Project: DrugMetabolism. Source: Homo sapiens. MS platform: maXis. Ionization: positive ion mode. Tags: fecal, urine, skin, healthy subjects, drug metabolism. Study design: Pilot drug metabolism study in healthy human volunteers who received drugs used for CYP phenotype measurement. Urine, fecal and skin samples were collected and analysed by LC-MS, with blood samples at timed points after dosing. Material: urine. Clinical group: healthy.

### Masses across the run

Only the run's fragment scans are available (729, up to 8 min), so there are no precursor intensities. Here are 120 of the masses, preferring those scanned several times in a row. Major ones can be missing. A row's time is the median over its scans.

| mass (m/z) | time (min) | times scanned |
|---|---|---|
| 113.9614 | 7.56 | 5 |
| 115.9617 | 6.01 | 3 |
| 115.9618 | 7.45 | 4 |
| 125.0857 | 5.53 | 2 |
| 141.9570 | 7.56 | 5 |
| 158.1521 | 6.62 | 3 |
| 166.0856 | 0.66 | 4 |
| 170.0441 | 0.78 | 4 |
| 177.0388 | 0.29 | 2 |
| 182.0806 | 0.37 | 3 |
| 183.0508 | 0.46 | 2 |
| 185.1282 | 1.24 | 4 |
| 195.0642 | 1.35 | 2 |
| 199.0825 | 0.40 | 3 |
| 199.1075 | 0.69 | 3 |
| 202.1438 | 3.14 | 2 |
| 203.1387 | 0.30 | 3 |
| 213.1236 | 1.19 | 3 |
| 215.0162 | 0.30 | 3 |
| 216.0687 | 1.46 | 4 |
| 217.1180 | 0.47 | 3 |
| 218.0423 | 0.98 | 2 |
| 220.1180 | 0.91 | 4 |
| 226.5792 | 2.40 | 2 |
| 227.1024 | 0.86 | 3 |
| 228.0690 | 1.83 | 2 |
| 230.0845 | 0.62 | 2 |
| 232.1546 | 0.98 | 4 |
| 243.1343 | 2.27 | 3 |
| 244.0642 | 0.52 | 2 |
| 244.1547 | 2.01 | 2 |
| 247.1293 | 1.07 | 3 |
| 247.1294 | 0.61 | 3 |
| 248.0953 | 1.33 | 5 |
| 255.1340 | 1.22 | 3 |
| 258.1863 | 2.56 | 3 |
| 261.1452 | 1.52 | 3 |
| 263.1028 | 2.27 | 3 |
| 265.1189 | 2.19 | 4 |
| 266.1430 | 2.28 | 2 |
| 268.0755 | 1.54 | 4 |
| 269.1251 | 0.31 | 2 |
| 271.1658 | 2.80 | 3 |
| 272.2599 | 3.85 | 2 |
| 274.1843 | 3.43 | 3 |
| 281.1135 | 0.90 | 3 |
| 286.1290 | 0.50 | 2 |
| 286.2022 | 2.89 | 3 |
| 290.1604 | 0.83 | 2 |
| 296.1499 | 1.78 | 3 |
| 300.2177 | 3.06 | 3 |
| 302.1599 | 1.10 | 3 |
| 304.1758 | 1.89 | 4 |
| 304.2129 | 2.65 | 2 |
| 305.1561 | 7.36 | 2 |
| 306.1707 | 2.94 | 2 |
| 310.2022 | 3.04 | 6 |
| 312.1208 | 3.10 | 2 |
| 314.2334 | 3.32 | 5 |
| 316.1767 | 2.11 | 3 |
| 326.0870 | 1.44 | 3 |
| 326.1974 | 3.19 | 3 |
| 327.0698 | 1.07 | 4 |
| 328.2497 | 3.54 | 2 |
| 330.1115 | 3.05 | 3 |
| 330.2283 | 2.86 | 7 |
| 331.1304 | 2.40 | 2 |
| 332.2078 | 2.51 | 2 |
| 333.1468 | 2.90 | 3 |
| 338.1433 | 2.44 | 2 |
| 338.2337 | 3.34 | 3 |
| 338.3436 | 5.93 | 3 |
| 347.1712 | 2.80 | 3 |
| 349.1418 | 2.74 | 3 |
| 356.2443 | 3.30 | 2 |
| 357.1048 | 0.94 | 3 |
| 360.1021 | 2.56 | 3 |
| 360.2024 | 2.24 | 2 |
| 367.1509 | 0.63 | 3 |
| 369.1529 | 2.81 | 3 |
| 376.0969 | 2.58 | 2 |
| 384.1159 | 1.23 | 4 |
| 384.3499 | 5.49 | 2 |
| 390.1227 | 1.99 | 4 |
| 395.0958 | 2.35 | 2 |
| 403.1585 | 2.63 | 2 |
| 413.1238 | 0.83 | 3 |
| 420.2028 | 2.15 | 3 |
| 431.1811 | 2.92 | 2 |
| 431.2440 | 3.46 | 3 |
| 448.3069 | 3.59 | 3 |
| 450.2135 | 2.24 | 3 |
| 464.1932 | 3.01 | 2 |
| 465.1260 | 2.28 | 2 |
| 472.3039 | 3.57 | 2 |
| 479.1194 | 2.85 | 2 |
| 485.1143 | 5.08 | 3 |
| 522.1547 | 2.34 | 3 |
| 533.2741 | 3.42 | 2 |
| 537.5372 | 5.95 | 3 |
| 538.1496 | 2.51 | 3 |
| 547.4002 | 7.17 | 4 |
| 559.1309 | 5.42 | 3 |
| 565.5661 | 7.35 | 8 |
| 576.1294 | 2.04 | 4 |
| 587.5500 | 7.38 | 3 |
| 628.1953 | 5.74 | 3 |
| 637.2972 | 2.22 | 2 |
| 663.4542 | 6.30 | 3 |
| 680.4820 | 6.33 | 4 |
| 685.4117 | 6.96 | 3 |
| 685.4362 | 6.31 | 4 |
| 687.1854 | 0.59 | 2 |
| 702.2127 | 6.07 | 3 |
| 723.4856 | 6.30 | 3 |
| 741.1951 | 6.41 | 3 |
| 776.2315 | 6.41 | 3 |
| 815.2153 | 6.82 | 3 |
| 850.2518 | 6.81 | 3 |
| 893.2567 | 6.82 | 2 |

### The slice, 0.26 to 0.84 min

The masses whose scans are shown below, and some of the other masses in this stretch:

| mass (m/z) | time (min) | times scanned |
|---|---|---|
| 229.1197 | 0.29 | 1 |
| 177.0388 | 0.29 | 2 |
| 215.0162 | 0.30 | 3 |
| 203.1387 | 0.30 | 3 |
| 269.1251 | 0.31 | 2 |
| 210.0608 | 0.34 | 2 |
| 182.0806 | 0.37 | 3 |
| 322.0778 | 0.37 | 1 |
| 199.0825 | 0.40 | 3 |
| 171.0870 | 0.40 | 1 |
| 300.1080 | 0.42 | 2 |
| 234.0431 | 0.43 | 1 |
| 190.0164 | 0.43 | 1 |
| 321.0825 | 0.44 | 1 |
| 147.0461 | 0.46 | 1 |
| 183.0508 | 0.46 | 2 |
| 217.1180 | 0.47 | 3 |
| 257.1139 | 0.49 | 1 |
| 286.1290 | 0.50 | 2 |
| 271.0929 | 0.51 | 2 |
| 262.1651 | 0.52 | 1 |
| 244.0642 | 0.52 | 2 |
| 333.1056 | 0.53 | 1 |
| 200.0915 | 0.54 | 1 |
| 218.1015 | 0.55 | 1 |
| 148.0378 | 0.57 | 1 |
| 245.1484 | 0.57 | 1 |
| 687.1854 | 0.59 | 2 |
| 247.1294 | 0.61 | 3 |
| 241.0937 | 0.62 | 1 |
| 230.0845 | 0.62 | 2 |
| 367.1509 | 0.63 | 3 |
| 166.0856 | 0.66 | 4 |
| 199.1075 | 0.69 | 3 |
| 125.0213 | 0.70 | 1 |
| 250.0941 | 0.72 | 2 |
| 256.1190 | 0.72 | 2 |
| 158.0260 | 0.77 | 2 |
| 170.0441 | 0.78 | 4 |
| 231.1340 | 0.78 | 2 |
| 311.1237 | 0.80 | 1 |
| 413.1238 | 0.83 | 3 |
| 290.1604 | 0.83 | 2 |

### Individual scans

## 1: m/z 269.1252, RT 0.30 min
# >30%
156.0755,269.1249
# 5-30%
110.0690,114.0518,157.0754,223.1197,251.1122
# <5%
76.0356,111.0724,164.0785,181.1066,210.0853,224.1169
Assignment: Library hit: N-Acetyl-L-carnosine; C11H16N4O4; [M+H]+; O=C(CCNC(C)=O)NC(Cc1cnc[nH]1)C(=O)O. Stereochemistry is not determined. (Organic acids and derivatives / Peptidomimetics).
Assigned peaks: m/z 156.0755 C6H10N3O2+; m/z 181.1066 C8H13N4O+; m/z 210.0853 C9H12N3O3+; m/z 251.1122 C11H15N4O3+; m/z 269.1249 C11H17N4O4+ (precursor)

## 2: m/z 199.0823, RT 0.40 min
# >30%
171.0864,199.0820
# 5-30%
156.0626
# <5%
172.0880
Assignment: Ion C7H11N4O3+, likely [M+H]+ of C7H10N4O3; structure open.
Assigned peaks: m/z 156.0626 C5H8N4O2+•; m/z 171.0864 C6H11N4O2+; m/z 199.0820 C7H11N4O3+ (precursor)

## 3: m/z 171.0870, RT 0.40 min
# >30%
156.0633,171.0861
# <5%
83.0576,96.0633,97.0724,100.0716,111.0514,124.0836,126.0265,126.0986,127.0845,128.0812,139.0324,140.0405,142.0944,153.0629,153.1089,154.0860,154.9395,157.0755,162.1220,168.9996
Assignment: Composition C6H11N4O2+; not identified further. May be an in-source fragment.
Assigned peaks: m/z 128.0812 C5H10N3O+; m/z 156.0633 C5H8N4O2+•; m/z 171.0861 C6H11N4O2+ (precursor)

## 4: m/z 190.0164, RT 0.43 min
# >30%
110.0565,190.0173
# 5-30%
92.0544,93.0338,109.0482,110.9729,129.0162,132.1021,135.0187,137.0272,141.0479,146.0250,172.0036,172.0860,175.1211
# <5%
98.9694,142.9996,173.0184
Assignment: Low-mass fragments fit 93.0338 C6H5O+. No formula scored well. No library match.

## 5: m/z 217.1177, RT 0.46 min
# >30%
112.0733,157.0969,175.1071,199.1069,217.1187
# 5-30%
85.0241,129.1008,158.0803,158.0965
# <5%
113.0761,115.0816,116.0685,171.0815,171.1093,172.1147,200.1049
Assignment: Composition C9H17N2O4+; not identified further. Likely class: Carboxylic acids and derivatives. A better scan would help confirm this.
Assigned peaks: m/z 129.1008 C6H13N2O+; m/z 157.0969 C7H13N2O2+; m/z 158.0803 C7H12NO3+; m/z 175.1071 C7H15N2O3+; m/z 199.1069 C9H15N2O3+; m/z 217.1187 C9H17N2O4+ (precursor)

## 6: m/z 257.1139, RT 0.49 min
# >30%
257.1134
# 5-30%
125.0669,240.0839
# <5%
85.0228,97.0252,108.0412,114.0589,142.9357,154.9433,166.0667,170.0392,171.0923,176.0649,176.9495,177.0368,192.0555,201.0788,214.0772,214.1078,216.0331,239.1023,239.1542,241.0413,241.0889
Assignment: Tentative composition C11H17N2O5+. A better scan would help confirm this.

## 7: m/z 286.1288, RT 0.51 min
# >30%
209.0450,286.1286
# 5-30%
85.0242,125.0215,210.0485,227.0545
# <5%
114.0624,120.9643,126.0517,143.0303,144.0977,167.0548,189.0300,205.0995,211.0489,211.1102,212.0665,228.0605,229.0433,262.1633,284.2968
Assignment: Tentative composition C13H20NO6+. A better scan would help confirm this.

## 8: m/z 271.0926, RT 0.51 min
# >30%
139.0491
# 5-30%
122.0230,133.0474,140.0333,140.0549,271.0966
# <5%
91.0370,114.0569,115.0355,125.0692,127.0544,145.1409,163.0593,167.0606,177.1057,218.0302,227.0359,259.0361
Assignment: Ion C11H15N2O6+, likely [M+H]+ of C11H14N2O6; structure open.
Assigned peaks: m/z 122.0230 C6H4NO2+; m/z 139.0491 C6H7N2O2+; m/z 140.0333 C6H6NO3+
Possible structures for C11H14N2O6 [M+H]+ (probability): 1 Beta-ribofuranosylpyridin-4-one 3-carboxamide, NC(=O)c1cn(C2OC(CO)C(O)C2O)ccc1=O, p=13%; NC(=O)c1cccn(C2OC(CO)C(O)C2O)c1=O, p=6%; something else, p=81%

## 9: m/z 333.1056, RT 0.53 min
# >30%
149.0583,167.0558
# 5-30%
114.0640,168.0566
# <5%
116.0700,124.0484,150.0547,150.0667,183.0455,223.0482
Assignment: Reads as metal adduct ion.

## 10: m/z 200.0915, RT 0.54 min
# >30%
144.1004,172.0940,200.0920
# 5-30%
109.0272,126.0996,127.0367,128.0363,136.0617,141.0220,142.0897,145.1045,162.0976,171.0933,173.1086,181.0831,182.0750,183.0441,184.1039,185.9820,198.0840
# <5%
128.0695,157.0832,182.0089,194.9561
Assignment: Composition C9H14NO4+; not identified further. A better scan would help confirm this.

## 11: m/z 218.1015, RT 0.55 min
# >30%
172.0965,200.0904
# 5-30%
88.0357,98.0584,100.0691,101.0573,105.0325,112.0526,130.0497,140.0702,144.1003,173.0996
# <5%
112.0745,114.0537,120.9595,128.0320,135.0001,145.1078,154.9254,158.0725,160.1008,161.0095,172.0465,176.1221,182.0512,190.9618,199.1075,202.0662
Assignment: Ion C9H16NO5+, likely [M+H]+ of C9H15NO5; structure open. A better scan would help confirm this.
Assigned peaks: m/z 105.0325 C7H5O+; m/z 112.0745 C6H10NO+; m/z 130.0497 C5H8NO3+; m/z 140.0702 C7H10NO2+; m/z 144.1003 C7H14NO2+; m/z 172.0965 C8H14NO3+; m/z 200.0904 C9H14NO4+

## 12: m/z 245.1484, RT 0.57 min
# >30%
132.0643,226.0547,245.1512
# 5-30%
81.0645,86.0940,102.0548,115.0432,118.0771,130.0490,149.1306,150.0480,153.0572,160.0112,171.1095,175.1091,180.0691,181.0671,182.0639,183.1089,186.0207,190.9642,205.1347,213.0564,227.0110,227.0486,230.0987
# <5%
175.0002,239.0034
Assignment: Tentative composition C11H21N2O4+. A better scan would help confirm this.

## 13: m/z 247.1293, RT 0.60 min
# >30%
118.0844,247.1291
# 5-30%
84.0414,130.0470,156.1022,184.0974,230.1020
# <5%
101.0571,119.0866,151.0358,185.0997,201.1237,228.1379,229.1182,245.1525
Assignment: Composition C10H19N2O5+; not identified further. A better scan would help confirm this.

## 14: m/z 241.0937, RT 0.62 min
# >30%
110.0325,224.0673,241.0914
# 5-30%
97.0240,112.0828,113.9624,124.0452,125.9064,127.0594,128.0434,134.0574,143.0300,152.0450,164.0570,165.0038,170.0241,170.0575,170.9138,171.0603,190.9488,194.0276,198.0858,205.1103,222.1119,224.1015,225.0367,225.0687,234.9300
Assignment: Composition C9H13N4O4+; not identified further. A better scan would help confirm this.

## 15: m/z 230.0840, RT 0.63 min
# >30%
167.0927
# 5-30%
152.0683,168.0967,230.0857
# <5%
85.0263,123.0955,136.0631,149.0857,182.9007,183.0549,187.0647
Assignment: Ion C10H16NO3S+, likely [M+H]+ of C10H15NO3S; structure open. Likely class: Pyridines and derivatives. A better scan would help confirm this.
Assigned peaks: m/z 167.0927 C9H13NO2+•; m/z 230.0857 C10H16NO3S+ (precursor)

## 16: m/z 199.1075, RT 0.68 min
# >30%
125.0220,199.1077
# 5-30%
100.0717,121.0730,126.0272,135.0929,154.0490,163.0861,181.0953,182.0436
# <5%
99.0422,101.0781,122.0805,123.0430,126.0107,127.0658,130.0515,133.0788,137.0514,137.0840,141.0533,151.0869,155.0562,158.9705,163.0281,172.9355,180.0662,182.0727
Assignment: Ion C9H15N2O3+, likely [M+H]+ of C9H14N2O3; structure open.
Assigned peaks: m/z 125.0220 C6H5O3+; m/z 141.0533 C7H9O3+; m/z 154.0490 C7H8NO3+; m/z 163.0861 C9H11N2O+; m/z 181.0953 C9H13N2O2+; m/z 199.1077 C9H15N2O3+ (precursor)
Possible structures for C9H14N2O3 [M+H]+ (probability): 2-Methyl-3-(2',3',4'-trihydroxybutyl)pyrazine, Cc1nccnc1CC(O)C(O)CO, p=49%; 4-(6-methylpyrazin-2-yl)butane-1,2,3-triol, Cc1cncc(CC(O)C(O)CO)n1, p=18%; something else, p=33%

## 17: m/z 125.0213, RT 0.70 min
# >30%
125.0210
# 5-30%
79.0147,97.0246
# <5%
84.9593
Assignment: Tentative composition C4H6NaO3+. Likely class: Carboxylic acids and derivatives.
Assigned peaks: m/z 79.0147 C3H4NaO+; m/z 97.0246 C3H6NaO2+; m/z 125.0210 C4H6NaO3+ (precursor)
Possible structures for C4H6O3 [M+Na]+ (probability): formyl propanoate, CCC(=O)OC=O, p=19%; C=C(CO)OC=O (in silico), p=3%; something else, p=78%

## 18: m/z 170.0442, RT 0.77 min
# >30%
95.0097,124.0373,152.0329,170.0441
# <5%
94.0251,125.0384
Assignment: Composition C7H8NO4+; not identified further.

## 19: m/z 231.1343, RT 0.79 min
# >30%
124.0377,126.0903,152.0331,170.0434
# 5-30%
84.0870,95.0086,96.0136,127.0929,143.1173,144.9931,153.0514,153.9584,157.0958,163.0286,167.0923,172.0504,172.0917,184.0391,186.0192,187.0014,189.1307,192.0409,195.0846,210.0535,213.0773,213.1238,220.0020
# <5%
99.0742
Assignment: Tentative composition C10H19N2O4+. A better scan would help confirm this.

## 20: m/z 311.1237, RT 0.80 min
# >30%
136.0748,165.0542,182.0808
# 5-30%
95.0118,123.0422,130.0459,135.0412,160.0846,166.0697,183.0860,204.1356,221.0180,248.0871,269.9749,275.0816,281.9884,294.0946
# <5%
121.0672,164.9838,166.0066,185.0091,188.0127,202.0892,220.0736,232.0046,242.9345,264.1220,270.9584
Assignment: Likely Glutamyltyrosine, NC(CCC(=O)NC(Cc1ccc(O)cc1)C(=O)O)C(=O)O or a close isomer (C14H18N2O6, [M+H]+). Likely class: Carboxylic acids and derivatives.
Assigned peaks: m/z 95.0118 C5H3O2+; m/z 136.0748 C8H10NO+; m/z 165.0542 C9H9O3+; m/z 166.0697 C5H12NO5+; m/z 182.0808 C9H12NO3+; m/z 294.0946 C14H16NO6+
Possible structures for C14H18N2O6 [M+H]+ (probability): Glutamyltyrosine, NC(CCC(=O)NC(Cc1ccc(O)cc1)C(=O)O)C(=O)O, p=45%; alpha-Glutamyl-Tyrosine, NC(CCC(=O)O)C(=O)NC(Cc1ccc(O)cc1)C(=O)O, p=9%; NC(CCC(=O)NC(Cc1cccc(O)c1)C(=O)O)C(=O)O (in silico), p=3%; something else, p=43%

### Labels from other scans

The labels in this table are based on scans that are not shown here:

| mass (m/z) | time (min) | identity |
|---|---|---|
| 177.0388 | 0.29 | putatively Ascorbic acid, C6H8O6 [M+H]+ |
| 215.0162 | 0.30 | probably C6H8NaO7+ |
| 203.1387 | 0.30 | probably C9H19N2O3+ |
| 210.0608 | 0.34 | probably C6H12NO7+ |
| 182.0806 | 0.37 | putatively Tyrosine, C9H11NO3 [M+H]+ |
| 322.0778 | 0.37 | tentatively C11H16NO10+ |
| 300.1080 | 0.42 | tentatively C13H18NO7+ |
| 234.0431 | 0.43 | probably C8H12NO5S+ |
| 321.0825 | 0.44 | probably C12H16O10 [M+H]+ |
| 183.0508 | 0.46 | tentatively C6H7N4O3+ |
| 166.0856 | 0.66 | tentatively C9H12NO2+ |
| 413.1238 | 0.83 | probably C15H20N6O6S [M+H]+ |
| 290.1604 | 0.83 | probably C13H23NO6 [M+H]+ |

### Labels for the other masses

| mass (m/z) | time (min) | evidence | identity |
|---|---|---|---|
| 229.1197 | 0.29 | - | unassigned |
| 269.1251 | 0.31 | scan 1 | putatively N-Acetyl-L-carnosine, C11H16N4O4 [M+H]+ |
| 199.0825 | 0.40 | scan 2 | probably C7H10N4O3 [M+H]+ |
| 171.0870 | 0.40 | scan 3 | probably C6H11N4O2+ |
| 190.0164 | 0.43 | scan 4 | unassigned |
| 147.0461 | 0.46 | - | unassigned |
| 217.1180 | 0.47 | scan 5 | probably C9H17N2O4+ |
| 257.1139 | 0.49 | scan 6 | tentatively C11H17N2O5+ |
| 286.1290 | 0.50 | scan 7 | tentatively C13H20NO6+ |
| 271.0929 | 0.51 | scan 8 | probably C11H14N2O6 [M+H]+ |
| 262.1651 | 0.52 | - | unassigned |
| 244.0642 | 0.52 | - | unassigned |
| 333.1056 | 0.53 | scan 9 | probably a metal adduct ion |
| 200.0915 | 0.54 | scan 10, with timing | probably [M+H-H2O]+ of the molecule that gives 218.1015 (C9H15NO5) |
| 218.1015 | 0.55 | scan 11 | probably C9H15NO5 [M+H]+ |
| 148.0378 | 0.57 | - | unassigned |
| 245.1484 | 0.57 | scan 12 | tentatively C11H21N2O4+ |
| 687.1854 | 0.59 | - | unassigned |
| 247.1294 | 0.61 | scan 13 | probably C10H19N2O5+ |
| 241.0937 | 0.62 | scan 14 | probably C9H13N4O4+ |
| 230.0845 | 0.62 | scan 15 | probably C10H15NO3S [M+H]+ |
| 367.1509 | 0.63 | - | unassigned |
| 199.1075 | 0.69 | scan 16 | probably C9H14N2O3 [M+H]+ |
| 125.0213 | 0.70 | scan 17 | tentatively C4H6NaO3+ |
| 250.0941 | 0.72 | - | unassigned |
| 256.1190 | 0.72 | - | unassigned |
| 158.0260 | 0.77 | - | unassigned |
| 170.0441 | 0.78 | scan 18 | probably C7H8NO4+ |
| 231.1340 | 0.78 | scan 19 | tentatively C10H19N2O4+ |
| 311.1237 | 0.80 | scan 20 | likely Glutamyltyrosine or an isomer, C14H18N2O6 [M+H]+ |

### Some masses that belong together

- At 0.55 min, 2 masses probably come from one molecule, C9H15NO5: 218.1015 [M+H]+ and 200.0915 [M+H-H2O]+.